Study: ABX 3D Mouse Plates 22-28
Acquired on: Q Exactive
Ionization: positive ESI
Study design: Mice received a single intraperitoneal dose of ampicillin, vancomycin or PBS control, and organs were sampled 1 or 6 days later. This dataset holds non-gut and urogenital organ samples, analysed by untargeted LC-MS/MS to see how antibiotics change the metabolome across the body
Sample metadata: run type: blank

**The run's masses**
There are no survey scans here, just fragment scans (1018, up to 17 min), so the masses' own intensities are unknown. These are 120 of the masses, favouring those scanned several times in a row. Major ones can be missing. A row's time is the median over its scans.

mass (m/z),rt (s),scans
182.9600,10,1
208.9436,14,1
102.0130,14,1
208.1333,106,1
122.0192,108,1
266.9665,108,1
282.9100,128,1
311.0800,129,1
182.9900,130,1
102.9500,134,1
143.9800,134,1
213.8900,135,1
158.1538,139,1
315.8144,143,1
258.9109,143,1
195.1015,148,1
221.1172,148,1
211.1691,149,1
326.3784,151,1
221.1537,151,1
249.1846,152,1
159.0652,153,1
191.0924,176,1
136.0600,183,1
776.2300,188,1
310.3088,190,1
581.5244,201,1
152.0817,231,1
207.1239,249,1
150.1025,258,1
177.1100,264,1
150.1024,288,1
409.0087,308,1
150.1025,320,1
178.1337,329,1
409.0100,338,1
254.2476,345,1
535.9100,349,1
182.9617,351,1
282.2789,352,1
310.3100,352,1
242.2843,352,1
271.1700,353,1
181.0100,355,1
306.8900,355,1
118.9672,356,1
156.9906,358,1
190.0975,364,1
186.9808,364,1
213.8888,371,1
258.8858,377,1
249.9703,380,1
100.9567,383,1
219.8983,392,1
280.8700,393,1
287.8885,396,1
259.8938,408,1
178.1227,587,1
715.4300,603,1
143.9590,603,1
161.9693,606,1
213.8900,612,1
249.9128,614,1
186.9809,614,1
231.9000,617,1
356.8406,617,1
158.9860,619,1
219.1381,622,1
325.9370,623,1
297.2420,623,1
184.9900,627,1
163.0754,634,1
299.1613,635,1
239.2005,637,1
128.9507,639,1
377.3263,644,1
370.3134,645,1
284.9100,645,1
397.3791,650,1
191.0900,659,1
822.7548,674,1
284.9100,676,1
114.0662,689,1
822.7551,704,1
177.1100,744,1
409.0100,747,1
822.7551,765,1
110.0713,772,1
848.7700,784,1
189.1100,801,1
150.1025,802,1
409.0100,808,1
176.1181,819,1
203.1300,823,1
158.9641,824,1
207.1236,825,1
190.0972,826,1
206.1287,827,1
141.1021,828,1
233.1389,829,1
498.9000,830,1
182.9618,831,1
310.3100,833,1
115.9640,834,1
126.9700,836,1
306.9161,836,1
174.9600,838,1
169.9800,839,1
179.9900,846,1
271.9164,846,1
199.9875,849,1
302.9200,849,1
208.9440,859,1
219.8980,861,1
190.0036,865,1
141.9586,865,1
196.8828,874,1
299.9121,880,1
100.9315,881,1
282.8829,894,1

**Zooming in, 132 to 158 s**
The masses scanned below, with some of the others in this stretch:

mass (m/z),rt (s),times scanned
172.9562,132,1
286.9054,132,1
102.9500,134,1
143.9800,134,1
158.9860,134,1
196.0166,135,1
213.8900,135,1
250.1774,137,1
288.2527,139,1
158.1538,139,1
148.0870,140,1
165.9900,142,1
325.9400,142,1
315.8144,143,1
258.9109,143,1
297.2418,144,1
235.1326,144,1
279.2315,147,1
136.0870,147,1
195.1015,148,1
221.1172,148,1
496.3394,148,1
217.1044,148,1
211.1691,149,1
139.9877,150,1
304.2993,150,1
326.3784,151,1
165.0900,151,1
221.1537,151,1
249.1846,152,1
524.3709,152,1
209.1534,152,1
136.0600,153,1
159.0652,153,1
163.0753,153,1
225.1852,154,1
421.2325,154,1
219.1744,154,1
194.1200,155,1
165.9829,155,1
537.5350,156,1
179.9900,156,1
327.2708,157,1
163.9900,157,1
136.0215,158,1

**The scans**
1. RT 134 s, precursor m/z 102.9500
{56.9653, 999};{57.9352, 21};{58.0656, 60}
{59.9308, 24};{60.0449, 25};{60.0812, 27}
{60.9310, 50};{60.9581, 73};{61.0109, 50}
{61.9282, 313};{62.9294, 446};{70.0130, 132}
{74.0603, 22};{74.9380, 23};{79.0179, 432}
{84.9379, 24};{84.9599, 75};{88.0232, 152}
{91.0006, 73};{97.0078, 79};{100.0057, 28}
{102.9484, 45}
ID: Reads as inorganic or metal-containing ion.

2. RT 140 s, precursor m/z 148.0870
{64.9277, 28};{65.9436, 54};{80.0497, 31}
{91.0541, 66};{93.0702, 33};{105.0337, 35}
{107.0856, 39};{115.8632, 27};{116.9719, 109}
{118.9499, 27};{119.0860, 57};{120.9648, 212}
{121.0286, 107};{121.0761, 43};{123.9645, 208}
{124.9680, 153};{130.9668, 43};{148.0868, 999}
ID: Ion formula probably C8H10N3+. This scan alone may not settle the call.

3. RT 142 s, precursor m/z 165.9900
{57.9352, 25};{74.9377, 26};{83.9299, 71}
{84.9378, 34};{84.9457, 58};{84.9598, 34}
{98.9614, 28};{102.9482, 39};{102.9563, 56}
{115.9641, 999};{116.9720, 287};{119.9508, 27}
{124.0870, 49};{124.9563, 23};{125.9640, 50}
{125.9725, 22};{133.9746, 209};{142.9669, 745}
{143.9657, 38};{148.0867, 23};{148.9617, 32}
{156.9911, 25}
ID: Reads as inorganic or metal-containing ion.

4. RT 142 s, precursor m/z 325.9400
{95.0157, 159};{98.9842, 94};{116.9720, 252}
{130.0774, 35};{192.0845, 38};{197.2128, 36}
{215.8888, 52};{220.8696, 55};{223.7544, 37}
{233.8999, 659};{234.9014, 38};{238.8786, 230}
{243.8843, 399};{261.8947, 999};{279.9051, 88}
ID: Reads as inorganic or metal-containing ion.

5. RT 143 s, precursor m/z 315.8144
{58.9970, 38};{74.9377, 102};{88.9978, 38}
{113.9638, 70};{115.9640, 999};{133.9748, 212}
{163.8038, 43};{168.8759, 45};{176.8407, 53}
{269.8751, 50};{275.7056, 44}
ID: Reads as inorganic or metal-containing ion.

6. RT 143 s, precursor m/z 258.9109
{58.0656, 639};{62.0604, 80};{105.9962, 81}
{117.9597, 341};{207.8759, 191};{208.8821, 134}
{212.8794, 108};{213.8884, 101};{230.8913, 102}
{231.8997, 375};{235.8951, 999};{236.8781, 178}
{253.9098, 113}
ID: Reads as inorganic or metal-containing ion.

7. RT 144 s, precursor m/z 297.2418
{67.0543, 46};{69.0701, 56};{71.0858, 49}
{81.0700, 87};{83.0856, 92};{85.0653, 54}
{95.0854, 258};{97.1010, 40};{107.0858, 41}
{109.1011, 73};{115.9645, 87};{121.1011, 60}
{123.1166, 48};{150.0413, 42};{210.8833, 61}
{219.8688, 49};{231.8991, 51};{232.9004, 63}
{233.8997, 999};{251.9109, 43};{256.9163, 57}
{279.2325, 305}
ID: Ion formula probably C18H33O3+. Much of the strong signal is not assigned to this ion.

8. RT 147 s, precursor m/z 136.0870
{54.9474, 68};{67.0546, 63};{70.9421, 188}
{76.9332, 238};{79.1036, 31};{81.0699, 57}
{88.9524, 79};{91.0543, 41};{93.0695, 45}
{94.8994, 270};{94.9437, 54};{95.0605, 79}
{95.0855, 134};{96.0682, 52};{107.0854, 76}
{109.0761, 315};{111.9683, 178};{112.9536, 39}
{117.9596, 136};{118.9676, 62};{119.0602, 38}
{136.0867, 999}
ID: Ion formula C7H10N3+; adduct and structure open.

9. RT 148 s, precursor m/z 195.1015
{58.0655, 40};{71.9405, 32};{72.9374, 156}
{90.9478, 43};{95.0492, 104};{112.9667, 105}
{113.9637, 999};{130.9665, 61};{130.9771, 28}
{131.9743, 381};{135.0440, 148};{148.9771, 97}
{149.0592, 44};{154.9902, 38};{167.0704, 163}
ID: Ion formula probably C11H15O3+. Much of the strong signal is not assigned to this ion.

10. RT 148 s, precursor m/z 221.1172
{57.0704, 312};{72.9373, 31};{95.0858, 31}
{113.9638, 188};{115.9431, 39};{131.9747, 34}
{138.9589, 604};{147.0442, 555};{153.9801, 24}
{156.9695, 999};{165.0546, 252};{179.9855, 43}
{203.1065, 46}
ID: C13H17O3+; most likely C13H16O3 as [M+H]+. No structure assigned. Much of the strong signal is not assigned to this ion.

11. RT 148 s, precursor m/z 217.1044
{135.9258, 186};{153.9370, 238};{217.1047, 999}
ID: Reads as inorganic or metal-containing ion. This scan alone may not settle the call.

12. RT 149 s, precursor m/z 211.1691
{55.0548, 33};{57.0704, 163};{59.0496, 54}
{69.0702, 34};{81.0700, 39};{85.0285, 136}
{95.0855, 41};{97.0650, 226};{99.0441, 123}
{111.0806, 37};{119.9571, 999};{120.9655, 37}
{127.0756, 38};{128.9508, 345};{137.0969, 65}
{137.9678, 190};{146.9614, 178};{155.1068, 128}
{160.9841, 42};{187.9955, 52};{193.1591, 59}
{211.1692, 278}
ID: Ion formula probably C13H23O2+. Much of the strong signal is not assigned to this ion.

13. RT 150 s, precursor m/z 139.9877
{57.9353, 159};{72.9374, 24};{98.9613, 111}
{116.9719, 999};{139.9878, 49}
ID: Reads as inorganic or metal-containing ion.

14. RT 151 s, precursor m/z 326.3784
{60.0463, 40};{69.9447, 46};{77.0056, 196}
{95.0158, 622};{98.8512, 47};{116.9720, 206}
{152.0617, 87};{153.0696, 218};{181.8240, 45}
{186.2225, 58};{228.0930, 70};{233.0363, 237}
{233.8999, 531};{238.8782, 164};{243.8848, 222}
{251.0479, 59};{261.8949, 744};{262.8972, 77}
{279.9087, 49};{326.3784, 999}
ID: Ion formula probably C22H48N+. This scan alone may not settle the call. Much of the strong signal is not assigned to this ion.

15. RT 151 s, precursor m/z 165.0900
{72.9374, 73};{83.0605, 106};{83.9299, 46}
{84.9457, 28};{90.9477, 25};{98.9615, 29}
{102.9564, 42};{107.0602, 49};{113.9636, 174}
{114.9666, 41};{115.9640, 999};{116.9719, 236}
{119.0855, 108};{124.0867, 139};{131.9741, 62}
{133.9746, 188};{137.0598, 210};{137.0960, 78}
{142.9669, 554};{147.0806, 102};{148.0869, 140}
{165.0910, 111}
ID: C10H13O2+; most likely C10H12O2 as [M+H]+. No structure assigned. Much of the strong signal is not assigned to this ion.

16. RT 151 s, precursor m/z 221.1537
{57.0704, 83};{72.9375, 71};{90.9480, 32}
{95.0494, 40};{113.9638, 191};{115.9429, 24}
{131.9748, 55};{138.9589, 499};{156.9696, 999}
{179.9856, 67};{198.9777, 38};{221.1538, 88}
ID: Ion formula probably C14H21O2+. The call may need more than this one scan. Much of the strong signal is not assigned to this ion.

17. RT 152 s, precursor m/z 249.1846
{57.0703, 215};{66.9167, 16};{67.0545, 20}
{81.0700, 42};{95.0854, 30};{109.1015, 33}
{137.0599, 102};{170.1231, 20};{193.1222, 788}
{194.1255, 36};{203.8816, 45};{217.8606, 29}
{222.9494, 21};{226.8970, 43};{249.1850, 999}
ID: Likely 3',5'-Bis(tert-butyl)-4'-hydroxyacetophenone, CC(=O)c1cc(C(C)(C)C)c(O)c(C(C)(C)C)c1 or a close isomer (C16H24O2, [M+H]+).
Chance of each structure for C16H24O2 [M+H]+:
37% 3',5'-Bis(tert-butyl)-4'-hydroxyacetophenone, CC(=O)c1cc(C(C)(C)C)c(O)c(C(C)(C)C)c1
3% 1-(3,5-ditert-butyl-2-hydroxyphenyl)ethanone, CC(=O)c1cc(C(C)(C)C)cc(C(C)(C)C)c1O
3% 7-tert-butyl-2,2,8-trimethyl-3,4-dihydrochromen-6-ol, Cc1c2c(cc(O)c1C(C)(C)C)CCC(C)(C)O2
57% other
Annotated peaks:
249.1850 precursor
193.1222 C12H17O2+ loss of C4H8
137.0599 C8H9O2+ loss of C8H16
109.1015 C8H13+ loss of C8H12O2
81.0700 C6H9+ loss of C10H16O2
57.0703 C4H9+ loss of C12H16O2

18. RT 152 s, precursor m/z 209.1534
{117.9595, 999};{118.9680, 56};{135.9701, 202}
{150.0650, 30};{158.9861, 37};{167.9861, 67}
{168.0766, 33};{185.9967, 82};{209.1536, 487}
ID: Ion formula probably C13H21O2+. Another ion of the same compound would help confirm this. Much of the strong signal is not assigned to this ion.

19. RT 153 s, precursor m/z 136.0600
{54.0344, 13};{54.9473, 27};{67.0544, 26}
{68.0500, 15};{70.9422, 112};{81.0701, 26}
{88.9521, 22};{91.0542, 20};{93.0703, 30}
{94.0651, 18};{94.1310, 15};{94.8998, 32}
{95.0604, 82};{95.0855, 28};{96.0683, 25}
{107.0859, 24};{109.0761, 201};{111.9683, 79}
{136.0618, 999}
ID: By mass alone: 68.0500 C4H6N+, 67.0544 C5H7+. Formula: undetermined. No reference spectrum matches.

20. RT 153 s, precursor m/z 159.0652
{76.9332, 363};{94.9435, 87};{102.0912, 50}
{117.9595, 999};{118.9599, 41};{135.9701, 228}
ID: Reads as inorganic or metal-containing ion.

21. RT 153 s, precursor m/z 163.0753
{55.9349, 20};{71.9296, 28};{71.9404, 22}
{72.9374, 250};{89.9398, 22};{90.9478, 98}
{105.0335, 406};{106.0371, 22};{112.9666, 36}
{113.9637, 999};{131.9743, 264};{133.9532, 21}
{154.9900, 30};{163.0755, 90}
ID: Ion formula C10H11O2+; adduct and structure open. Much of the strong signal is not assigned to this ion.

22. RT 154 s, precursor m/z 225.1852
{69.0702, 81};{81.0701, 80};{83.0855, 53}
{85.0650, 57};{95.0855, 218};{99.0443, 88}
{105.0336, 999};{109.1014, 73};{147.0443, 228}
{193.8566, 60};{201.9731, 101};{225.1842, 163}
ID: Ion formula probably C14H25O2+.

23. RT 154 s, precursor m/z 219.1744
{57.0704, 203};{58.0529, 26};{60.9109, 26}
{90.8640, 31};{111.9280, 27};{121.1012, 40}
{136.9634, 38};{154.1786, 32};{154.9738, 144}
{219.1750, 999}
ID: Ion formula probably C15H23O+.

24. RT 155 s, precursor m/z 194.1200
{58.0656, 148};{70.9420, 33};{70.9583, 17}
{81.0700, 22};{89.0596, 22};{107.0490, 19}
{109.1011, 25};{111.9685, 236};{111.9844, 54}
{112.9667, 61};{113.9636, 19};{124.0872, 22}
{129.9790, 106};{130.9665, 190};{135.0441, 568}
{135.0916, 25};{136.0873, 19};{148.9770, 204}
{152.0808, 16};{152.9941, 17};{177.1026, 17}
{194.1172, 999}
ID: C11H16NO2+; most likely C11H15NO2 as [M+H]+. No structure assigned.

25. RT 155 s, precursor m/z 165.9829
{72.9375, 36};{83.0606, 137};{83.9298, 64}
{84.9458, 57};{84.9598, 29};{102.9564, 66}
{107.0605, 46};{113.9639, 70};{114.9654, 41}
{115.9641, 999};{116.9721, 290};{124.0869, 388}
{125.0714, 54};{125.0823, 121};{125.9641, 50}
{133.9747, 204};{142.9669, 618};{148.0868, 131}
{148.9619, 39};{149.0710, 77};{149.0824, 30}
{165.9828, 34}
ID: Reads as inorganic or metal-containing ion.

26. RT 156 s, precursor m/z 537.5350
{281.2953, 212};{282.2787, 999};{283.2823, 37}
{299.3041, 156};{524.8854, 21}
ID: [M+H]+ of C34H68N2O2; a weak lead is N-[2-(hexadecanoylamino)ethyl]hexadecanamide, CCCCCCCCCCCCCCCC(=O)NCCNC(=O)CCCCCCCCCCCCCCC or something close to it.
Chance of each structure for C34H68N2O2 [M+H]+:
40% N-[2-(hexadecanoylamino)ethyl]hexadecanamide, CCCCCCCCCCCCCCCC(=O)NCCNC(=O)CCCCCCCCCCCCCCC
60% other
Annotated peaks:
299.3041 C18H39N2O+
282.2787 C18H36NO+
281.2953 C18H37N2+

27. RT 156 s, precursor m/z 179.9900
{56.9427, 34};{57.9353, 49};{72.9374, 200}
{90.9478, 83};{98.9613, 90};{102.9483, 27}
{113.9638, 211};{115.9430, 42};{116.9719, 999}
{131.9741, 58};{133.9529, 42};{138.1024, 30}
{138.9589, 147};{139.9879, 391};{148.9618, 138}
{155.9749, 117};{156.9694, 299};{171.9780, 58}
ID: Reads as inorganic or metal-containing ion.

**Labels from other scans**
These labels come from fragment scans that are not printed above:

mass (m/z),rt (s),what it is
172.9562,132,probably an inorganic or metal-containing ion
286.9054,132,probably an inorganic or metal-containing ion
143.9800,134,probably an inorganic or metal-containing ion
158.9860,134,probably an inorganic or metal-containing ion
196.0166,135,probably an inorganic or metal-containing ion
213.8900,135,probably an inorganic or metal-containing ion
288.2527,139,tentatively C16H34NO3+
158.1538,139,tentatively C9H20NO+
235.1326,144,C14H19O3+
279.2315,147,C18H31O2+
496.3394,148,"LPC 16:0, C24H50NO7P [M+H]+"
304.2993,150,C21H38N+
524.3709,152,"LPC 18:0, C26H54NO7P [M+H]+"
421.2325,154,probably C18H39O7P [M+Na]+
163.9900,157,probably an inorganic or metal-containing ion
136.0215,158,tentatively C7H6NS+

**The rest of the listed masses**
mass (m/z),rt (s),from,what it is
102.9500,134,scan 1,probably an inorganic or metal-containing ion
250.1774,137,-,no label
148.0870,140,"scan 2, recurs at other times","tentatively C8H10N3+ (perhaps background, or a peak's tail)"
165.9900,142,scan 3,probably an inorganic or metal-containing ion
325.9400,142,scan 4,probably an inorganic or metal-containing ion
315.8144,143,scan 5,probably an inorganic or metal-containing ion
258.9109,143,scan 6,probably an inorganic or metal-containing ion
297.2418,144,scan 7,tentatively C18H33O3+ (the spectrum may be mixed)
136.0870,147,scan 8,probably C7H10N3+
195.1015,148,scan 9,tentatively C11H15O3+ (the spectrum may be mixed)
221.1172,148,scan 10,probably C13H16O3 [M+H]+ (the spectrum may be mixed)
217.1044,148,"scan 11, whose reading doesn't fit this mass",no label
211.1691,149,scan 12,tentatively C13H23O2+ (the spectrum may be mixed)
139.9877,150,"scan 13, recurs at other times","probably an inorganic or metal-containing ion (perhaps background, or a peak's tail)"
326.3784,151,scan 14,tentatively C22H48N+ (the spectrum may be mixed)
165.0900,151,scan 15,probably C10H12O2 [M+H]+ (the spectrum may be mixed)
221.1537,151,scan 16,tentatively C14H21O2+ (the spectrum may be mixed)
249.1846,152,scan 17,"likely 3',5'-Bis(tert-butyl)-4'-hydroxyacetophenone or an isomer, C16H24O2 [M+H]+, usually a lab contaminant"
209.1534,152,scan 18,tentatively C13H21O2+ (the spectrum may be mixed)
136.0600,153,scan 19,no label
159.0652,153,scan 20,probably an inorganic or metal-containing ion
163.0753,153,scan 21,probably C10H11O2+ (the spectrum may be mixed)
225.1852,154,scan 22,tentatively C14H25O2+
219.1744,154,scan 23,tentatively C15H23O+
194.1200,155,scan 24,probably C11H15NO2 [M+H]+
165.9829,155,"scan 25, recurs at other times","probably an inorganic or metal-containing ion (perhaps background, or a peak's tail)"
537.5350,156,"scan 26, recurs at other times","tentatively N-[2-(hexadecanoylamino)ethyl]hexadecanamide or an isomer, C34H68N2O2 [M+H]+, usually a lab contaminant (perhaps background, or a peak's tail)"
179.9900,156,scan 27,probably an inorganic or metal-containing ion
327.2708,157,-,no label